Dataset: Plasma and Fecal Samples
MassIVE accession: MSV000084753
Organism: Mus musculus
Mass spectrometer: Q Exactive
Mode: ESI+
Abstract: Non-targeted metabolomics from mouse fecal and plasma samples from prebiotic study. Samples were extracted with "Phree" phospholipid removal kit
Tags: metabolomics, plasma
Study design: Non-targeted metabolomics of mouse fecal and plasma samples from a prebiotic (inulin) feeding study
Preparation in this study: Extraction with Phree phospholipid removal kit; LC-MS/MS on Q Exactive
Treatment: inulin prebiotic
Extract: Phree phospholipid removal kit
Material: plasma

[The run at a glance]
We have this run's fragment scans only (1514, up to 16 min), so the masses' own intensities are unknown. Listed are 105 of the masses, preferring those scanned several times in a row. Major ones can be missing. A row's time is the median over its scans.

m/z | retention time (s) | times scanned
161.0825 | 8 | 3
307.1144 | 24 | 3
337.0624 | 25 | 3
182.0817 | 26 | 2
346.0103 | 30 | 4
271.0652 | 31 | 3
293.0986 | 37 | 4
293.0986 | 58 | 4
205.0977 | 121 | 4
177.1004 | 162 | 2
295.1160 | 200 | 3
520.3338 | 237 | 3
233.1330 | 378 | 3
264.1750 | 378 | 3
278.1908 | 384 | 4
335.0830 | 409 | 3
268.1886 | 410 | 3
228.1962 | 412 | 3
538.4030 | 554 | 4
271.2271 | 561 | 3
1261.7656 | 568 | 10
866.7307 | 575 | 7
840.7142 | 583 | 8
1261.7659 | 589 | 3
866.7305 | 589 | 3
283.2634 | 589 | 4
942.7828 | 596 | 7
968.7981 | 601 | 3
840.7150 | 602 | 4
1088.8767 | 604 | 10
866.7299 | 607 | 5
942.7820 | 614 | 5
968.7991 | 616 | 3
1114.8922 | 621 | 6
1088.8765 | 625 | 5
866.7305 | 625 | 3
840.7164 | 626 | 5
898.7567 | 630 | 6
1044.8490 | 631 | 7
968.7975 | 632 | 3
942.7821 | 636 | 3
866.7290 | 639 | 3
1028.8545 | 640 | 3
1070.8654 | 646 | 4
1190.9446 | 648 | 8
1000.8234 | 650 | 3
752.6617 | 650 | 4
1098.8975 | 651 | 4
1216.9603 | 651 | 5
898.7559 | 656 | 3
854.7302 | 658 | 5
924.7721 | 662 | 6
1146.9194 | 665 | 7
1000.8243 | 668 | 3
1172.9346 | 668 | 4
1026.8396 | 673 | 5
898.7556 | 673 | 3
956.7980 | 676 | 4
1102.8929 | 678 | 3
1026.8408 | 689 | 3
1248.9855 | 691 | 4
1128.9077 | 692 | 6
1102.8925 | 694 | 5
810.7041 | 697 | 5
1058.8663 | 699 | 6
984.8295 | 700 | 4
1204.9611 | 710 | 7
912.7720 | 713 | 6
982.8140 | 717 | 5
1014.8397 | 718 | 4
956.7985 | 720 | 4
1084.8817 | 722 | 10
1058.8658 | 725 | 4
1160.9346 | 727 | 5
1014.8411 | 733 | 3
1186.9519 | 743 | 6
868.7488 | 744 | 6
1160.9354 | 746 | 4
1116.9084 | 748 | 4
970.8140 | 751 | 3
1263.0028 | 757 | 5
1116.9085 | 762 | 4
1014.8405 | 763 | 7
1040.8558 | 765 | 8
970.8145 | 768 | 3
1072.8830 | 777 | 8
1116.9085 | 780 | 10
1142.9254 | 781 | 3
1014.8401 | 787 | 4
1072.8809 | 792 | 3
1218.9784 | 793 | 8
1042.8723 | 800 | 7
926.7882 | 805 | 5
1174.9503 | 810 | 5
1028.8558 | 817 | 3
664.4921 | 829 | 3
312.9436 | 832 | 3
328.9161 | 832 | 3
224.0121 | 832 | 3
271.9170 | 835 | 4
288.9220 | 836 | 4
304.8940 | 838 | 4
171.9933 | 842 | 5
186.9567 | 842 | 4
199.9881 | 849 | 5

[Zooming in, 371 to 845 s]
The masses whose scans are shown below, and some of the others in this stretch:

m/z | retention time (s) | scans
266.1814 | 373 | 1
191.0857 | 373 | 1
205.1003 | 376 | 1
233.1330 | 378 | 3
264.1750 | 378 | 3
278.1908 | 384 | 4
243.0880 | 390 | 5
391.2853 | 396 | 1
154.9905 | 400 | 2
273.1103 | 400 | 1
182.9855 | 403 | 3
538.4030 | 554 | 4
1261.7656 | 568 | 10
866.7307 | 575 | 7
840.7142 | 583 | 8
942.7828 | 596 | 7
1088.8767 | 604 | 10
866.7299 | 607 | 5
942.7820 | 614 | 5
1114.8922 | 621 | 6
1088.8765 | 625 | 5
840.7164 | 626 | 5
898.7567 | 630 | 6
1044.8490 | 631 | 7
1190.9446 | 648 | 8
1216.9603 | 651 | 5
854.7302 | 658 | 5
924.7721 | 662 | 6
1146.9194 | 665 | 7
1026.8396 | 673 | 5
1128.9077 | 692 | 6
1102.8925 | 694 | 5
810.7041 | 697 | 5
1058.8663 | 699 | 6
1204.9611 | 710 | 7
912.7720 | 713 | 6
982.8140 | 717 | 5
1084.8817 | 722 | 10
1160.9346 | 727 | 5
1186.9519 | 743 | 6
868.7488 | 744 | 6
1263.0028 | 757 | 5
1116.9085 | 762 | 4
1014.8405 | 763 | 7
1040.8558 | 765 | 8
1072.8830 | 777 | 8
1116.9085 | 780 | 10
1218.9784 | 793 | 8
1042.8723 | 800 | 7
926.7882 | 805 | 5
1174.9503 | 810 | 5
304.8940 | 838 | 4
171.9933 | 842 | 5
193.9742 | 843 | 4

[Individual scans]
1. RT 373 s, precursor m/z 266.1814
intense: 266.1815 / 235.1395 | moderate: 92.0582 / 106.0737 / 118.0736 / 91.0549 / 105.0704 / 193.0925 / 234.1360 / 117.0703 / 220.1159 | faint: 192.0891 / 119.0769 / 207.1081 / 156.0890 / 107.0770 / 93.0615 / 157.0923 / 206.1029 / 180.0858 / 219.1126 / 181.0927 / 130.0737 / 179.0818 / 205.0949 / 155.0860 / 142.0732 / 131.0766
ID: Losses from the precursor: CH5N to 235.1395, C3H9N to 207.1081.

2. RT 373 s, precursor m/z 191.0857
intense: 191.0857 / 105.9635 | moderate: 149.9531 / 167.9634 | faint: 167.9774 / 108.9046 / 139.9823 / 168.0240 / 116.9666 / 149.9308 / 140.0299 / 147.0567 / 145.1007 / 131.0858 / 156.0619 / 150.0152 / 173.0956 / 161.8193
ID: The ion is C15H11+. Possibly formed in the source.

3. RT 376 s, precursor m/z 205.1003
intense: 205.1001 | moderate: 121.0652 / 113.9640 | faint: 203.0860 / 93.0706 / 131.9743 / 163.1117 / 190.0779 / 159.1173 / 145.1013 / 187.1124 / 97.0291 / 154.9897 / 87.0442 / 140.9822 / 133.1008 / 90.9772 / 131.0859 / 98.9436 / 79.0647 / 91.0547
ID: Fragments with one fitting formula: 131.0859 C10H11+, 91.0547 C7H7+, 87.0442 C4H7O2+.

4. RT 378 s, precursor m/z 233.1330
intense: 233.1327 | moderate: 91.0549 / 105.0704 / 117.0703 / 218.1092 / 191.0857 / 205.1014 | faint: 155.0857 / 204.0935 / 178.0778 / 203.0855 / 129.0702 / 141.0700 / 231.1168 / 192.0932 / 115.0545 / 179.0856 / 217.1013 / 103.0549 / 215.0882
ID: The ion is C18H17+. Confidence 1.00.
Fragment ions: m/z 233.1327 C18H17+ precursor | m/z 218.1092 C17H14+• | m/z 205.1014 C16H13+ (C2H4 lost) | m/z 204.0935 C16H12+• | m/z 203.0855 C16H11+ (C2H6 lost) | m/z 191.0857 C15H11+ (C3H6 lost) | m/z 155.0857 C12H11+ (C6H6 lost) | m/z 129.0702 C10H9+ (C8H8 lost) | m/z 117.0703 C9H9+ (C9H8 lost) | m/z 105.0704 C8H9+ (C10H8 lost) | m/z 91.0549 C7H7+ (C11H10 lost)

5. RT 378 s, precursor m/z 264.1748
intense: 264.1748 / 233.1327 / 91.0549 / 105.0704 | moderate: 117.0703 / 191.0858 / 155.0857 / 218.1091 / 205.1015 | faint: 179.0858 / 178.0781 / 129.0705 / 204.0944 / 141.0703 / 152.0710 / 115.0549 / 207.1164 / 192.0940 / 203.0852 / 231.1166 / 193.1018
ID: Putatively Nortriptyline (C19H21N, [M+H]+): CNCCC=C1c2ccccc2CCc2ccccc21. Belongs to Benzenoids / Dibenzocycloheptenes.
Fragment ions: m/z 264.1748 C19H22N+ precursor | m/z 233.1327 C18H17+ (CH5N lost) | m/z 218.1091 C17H14+• | m/z 207.1164 C16H15+ from *C=C1c2ccccc2CCc2ccccc21 | m/z 205.1015 C16H13+ from *C=C1c2ccccc2CCc2ccccc21 | m/z 193.1018 C15H13+ (C4H9N lost) | m/z 191.0858 C15H11+ (C4H11N lost) | m/z 179.0858 C14H11+ (C5H11N lost) | m/z 155.0857 C12H11+ (C7H11N lost) | m/z 141.0703 C11H9+ (C8H13N lost) | m/z 129.0705 C10H9+ (C9H13N lost) | m/z 117.0703 C9H9+ (C10H13N lost) | m/z 115.0549 C9H7+ (C10H15N lost) | m/z 105.0704 C8H9+ (C11H13N lost) | m/z 91.0549 C7H7+ benzyl/tropylium

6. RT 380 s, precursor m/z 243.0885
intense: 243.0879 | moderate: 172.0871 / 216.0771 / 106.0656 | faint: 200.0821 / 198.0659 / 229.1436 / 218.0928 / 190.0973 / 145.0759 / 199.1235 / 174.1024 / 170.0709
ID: Level 3: C12H10N4O2 | [M+H]+ | lumichrome or isomer | Cc1cc2nc3nc(O)nc(O)c3nc2cc1C. Class: Pteridines and derivatives.
Fragment ions: m/z 243.0879 C12H11N4O2+ precursor | m/z 216.0771 C11H10N3O2+ (HCN lost) | m/z 200.0821 C11H10N3O+ (HNCO lost) | m/z 198.0659 C11H8N3O+ (CH3NO lost) | m/z 172.0871 C10H10N3+ (C2HNO2 lost)

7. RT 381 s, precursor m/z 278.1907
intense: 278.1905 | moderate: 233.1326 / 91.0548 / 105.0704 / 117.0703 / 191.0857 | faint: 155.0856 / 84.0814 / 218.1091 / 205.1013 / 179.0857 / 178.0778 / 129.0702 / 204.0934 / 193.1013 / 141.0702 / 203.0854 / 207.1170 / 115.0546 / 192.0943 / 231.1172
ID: Neutral formula C20H23N ([M+H]+); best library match Amitriptyline, SMILES c12ccccc1C(=CCCN(C)C)c1ccccc1CC2. Class: Dibenzocycloheptenes.
Fragment ions: m/z 278.1905 C20H24N+ precursor | m/z 233.1326 C18H17+ (C2H7N lost) | m/z 218.1091 C17H14+• | m/z 207.1170 C16H15+ from *C=C1c2ccccc2CCc2ccccc21 | m/z 205.1013 C16H13+ from *C=C1c2ccccc2CCc2ccccc21 | m/z 193.1013 C15H13+ (C5H11N lost) | m/z 191.0857 C15H11+ (C5H13N lost) | m/z 179.0857 C14H11+ (C6H13N lost) | m/z 155.0856 C12H11+ (C8H13N lost) | m/z 141.0702 C11H9+ (C9H15N lost) | m/z 129.0702 C10H9+ (C10H15N lost) | m/z 117.0703 C9H9+ (C11H15N lost) | m/z 115.0546 C9H7+ (C11H17N lost) | m/z 105.0704 C8H9+ (C12H15N lost) | m/z 91.0548 C7H7+ benzyl/tropylium | m/z 84.0814 C5H10N+ (C15H14 lost)

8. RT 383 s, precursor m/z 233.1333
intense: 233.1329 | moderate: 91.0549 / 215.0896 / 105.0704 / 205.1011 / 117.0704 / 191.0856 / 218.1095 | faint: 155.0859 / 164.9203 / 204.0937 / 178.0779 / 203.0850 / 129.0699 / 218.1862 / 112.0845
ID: The ion is C18H17+. Confidence 1.00.
Fragment ions: m/z 233.1329 C18H17+ precursor | m/z 218.1095 C17H14+• | m/z 205.1011 C16H13+ (C2H4 lost) | m/z 191.0856 C15H11+ (C3H6 lost) | m/z 155.0859 C12H11+ (C6H6 lost) | m/z 129.0699 C10H9+ (C8H8 lost) | m/z 117.0704 C9H9+ (C9H8 lost) | m/z 105.0704 C8H9+ (C10H8 lost) | m/z 91.0549 C7H7+ (C11H10 lost)
Chance of each structure: C=CC=C1c2ccccc2CCc2ccccc21 as [M+H]+ (11%) | OCCC=C1c2ccccc2CCc2ccccc21 as [M+H-H2O]+ (3%) | other (86%)

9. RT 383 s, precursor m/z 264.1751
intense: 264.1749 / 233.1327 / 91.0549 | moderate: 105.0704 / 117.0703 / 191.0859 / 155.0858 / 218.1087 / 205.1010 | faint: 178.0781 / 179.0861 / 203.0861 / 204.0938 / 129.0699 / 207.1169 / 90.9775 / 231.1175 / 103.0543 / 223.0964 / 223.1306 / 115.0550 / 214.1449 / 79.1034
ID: Nortriptyline, C19H21N, [M+H]+, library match (level 2). SMILES CNCCC=C1c2ccccc2CCc2ccccc21. (Benzenoids / Dibenzocycloheptenes).
Fragment ions: m/z 264.1749 C19H22N+ precursor | m/z 233.1327 C18H17+ (CH5N lost) | m/z 218.1087 C17H14+• | m/z 207.1169 C16H15+ from *C=C1c2ccccc2CCc2ccccc21 | m/z 205.1010 C16H13+ from *C=C1c2ccccc2CCc2ccccc21 | m/z 191.0859 C15H11+ (C4H11N lost) | m/z 179.0861 C14H11+ (C5H11N lost) | m/z 155.0858 C12H11+ (C7H11N lost) | m/z 129.0699 C10H9+ (C9H13N lost) | m/z 117.0703 C9H9+ (C10H13N lost) | m/z 115.0550 C9H7+ (C10H15N lost) | m/z 105.0704 C8H9+ (C11H13N lost) | m/z 103.0543 C8H7+ (C11H15N lost) | m/z 91.0549 C7H7+ benzyl/tropylium

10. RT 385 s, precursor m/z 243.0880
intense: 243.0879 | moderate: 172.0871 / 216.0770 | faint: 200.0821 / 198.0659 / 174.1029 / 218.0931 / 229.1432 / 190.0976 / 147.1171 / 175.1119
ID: [M+H]+, C12H10N4O2, Cc1cc2nc3nc(O)nc(O)c3nc2cc1C, lumichrome [level 2]. Compound class: Organoheterocyclic compounds / Pteridines and derivatives.
Fragment ions: m/z 243.0879 C12H11N4O2+ precursor | m/z 216.0770 C11H10N3O2+ (HCN lost) | m/z 200.0821 C11H10N3O+ (HNCO lost) | m/z 198.0659 C11H8N3O+ (CH3NO lost) | m/z 172.0871 C10H10N3+ (C2HNO2 lost)

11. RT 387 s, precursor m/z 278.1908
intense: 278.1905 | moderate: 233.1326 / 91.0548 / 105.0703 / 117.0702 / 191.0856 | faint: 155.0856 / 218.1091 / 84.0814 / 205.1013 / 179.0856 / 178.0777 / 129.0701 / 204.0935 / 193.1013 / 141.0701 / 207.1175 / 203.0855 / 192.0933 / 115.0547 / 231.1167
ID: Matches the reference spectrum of Amitriptyline. Formula C20H23N, ion [M+H]+, structure CN(C)CCC=C1c2ccccc2CCc2ccccc21. Belongs to Benzenoids > Dibenzocycloheptenes.
Fragment ions: m/z 278.1905 C20H24N+ precursor | m/z 233.1326 C18H17+ (C2H7N lost) | m/z 218.1091 C17H14+• | m/z 207.1175 C16H15+ from *C=C1c2ccccc2CCc2ccccc21 | m/z 205.1013 C16H13+ from *C=C1c2ccccc2CCc2ccccc21 | m/z 193.1013 C15H13+ (C5H11N lost) | m/z 191.0856 C15H11+ (C5H13N lost) | m/z 179.0856 C14H11+ (C6H13N lost) | m/z 155.0856 C12H11+ (C8H13N lost) | m/z 141.0701 C11H9+ (C9H15N lost) | m/z 129.0701 C10H9+ (C10H15N lost) | m/z 117.0702 C9H9+ (C11H15N lost) | m/z 115.0547 C9H7+ (C11H17N lost) | m/z 105.0703 C8H9+ (C12H15N lost) | m/z 91.0548 C7H7+ benzyl/tropylium | m/z 84.0814 C5H10N+ (C15H14 lost)

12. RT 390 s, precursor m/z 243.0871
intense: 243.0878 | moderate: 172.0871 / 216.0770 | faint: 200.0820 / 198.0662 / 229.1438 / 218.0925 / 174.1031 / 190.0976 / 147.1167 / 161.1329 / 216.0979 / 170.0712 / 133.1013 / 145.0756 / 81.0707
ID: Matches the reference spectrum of lumichrome. Formula C12H10N4O2, ion [M+H]+, structure Cc1cc2nc3nc(O)nc(O)c3nc2cc1C. Class: Organoheterocyclic compounds / Pteridines and derivatives.
Fragment ions: m/z 243.0878 C12H11N4O2+ precursor | m/z 216.0770 C11H10N3O2+ (HCN lost) | m/z 200.0820 C11H10N3O+ (HNCO lost) | m/z 198.0662 C11H8N3O+ (CH3NO lost) | m/z 172.0871 C10H10N3+ (C2HNO2 lost)

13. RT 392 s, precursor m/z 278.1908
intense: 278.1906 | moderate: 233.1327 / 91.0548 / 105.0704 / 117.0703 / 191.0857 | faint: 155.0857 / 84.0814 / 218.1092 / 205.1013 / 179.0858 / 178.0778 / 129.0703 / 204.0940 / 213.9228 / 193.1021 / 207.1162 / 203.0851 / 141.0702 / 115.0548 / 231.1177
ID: [M+H]+ of Amitriptyline (C20H23N); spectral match. c1cccc2c1CCc1ccccc1C2=CCCN(C)C. Compound class: Dibenzocycloheptenes.
Fragment ions: m/z 278.1906 C20H24N+ precursor | m/z 233.1327 C18H17+ (C2H7N lost) | m/z 218.1092 C17H14+• | m/z 205.1013 C16H13+ from *C=C1c2ccccc2CCc2ccccc21 | m/z 193.1021 C15H13+ (C5H11N lost) | m/z 191.0857 C15H11+ (C5H13N lost) | m/z 179.0858 C14H11+ (C6H13N lost) | m/z 155.0857 C12H11+ (C8H13N lost) | m/z 141.0702 C11H9+ (C9H15N lost) | m/z 129.0703 C10H9+ (C10H15N lost) | m/z 117.0703 C9H9+ (C11H15N lost) | m/z 115.0548 C9H7+ (C11H17N lost) | m/z 105.0704 C8H9+ (C12H15N lost) | m/z 91.0548 C7H7+ benzyl/tropylium | m/z 84.0814 C5H10N+ (C15H14 lost)

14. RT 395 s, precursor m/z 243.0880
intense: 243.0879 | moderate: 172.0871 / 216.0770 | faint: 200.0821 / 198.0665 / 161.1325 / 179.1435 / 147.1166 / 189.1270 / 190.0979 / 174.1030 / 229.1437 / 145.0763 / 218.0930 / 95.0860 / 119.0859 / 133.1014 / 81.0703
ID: C12H10N4O2, seen as [M+H]+. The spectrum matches lumichrome, Cc1cc2nc3nc(O)nc(O)c3nc2cc1C (MSI level 2). Class: Pteridines and derivatives.
Fragment ions: m/z 243.0879 C12H11N4O2+ precursor | m/z 216.0770 C11H10N3O2+ (HCN lost) | m/z 200.0821 C11H10N3O+ (HNCO lost) | m/z 198.0665 C11H8N3O+ (CH3NO lost) | m/z 172.0871 C10H10N3+ (C2HNO2 lost)

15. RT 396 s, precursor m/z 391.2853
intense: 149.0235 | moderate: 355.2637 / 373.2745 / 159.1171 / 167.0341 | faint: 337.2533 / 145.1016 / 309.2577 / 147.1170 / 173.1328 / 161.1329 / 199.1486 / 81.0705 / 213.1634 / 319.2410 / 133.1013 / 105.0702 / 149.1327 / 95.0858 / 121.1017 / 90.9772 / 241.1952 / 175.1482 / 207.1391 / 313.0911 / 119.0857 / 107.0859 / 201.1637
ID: The ion is C24H39O4+. Confidence 1.00. Class: Steroids and steroid derivatives.
Fragment ions: m/z 373.2745 C24H37O3+ (H2O lost) | m/z 355.2637 C24H35O2+ (2 H2O lost) | m/z 337.2533 C24H33O+ (3 H2O lost) | m/z 309.2577 C23H33+ | m/z 213.1634 C16H21+ (C8H18O4 lost) | m/z 199.1486 C15H19+ (C9H20O4 lost) | m/z 173.1328 C13H17+ | m/z 167.0341 C8H7O4+ | m/z 161.1329 C12H17+ | m/z 159.1171 C12H15+ | m/z 149.0235 C8H5O3+ | m/z 147.1170 C11H15+ | m/z 145.1016 C11H13+ | m/z 81.0705 C6H9+

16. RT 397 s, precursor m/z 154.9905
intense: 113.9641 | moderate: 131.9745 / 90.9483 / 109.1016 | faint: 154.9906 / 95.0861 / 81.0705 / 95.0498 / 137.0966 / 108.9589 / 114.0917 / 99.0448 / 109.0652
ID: Likely iron adduct ion: FeC4H7N2O+. Confidence 0.92.

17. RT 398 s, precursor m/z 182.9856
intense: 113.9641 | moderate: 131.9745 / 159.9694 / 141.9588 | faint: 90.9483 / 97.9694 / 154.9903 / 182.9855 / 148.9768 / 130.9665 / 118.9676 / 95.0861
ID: Reads as inorganic or metal-containing ion. Confidence 0.80.

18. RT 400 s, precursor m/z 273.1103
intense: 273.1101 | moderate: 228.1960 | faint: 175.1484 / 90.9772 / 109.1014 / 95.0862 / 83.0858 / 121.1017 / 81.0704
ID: The ion is C14H18NaO4+. This ion alone may not settle the call.

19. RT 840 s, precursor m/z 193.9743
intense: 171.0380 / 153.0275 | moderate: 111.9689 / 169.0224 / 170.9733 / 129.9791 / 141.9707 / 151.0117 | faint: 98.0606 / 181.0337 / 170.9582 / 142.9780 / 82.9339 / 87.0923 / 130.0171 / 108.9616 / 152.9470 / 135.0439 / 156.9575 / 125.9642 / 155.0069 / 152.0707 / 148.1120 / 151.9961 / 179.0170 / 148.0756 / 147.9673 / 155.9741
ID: Reads as inorganic or metal-containing ion. This scan alone may not settle the call. Confidence 0.78.

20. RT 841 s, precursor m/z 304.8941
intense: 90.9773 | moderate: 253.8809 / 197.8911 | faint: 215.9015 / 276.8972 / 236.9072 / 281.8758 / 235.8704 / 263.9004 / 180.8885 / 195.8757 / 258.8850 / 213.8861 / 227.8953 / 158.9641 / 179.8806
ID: Reads as inorganic or metal-containing ion. Confidence 0.80.

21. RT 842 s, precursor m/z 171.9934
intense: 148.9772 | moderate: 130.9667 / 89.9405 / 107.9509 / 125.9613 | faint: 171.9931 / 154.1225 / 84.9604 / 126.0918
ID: Reads as inorganic or metal-containing ion. Confidence 0.80.

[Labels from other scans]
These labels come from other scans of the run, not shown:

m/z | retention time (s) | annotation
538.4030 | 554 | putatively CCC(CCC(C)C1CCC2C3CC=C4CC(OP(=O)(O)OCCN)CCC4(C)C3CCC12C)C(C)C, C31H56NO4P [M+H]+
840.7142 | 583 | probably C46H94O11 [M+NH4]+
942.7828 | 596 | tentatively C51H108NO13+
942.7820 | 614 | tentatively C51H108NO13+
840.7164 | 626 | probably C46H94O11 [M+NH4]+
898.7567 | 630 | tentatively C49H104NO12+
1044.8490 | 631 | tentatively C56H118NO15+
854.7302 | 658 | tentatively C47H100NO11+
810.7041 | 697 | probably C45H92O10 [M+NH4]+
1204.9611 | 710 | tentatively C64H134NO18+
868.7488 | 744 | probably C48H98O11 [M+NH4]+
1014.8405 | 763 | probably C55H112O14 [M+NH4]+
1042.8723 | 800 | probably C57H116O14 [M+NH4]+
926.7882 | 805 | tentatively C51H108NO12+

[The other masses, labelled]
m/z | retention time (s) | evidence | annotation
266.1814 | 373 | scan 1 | unknown
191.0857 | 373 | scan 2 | probably C15H11+
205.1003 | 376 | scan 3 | unknown
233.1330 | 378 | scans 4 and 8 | C18H17+
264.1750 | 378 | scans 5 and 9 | putatively Nortriptyline, C19H21N [M+H]+
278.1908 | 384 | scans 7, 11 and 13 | putatively Amitriptyline, C20H23N [M+H]+
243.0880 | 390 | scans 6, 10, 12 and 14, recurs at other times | putatively lumichrome, C12H10N4O2 [M+H]+ (perhaps background, or a peak's tail)
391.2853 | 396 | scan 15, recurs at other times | C24H39O4+ (perhaps background, or a peak's tail)
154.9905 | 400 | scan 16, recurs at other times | probably an iron adduct ion (perhaps background, or a peak's tail)
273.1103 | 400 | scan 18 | probably C14H18NaO4+
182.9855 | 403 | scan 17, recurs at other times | probably an inorganic or metal-containing ion (perhaps background, or a peak's tail)
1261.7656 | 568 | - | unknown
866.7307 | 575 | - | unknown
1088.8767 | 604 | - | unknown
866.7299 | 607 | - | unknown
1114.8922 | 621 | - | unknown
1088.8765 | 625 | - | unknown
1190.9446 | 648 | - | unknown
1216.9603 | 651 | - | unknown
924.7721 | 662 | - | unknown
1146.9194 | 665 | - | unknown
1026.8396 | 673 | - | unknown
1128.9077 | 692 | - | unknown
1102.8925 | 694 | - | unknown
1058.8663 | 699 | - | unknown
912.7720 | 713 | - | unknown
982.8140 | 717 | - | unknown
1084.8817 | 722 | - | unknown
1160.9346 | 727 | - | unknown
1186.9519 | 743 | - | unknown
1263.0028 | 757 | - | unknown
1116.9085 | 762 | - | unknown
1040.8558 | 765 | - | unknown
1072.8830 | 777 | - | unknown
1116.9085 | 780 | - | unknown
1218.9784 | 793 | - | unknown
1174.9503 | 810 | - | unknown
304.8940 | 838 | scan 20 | probably an inorganic or metal-containing ion
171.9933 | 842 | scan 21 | probably an inorganic or metal-containing ion
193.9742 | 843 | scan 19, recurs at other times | probably an inorganic or metal-containing ion (perhaps background, or a peak's tail)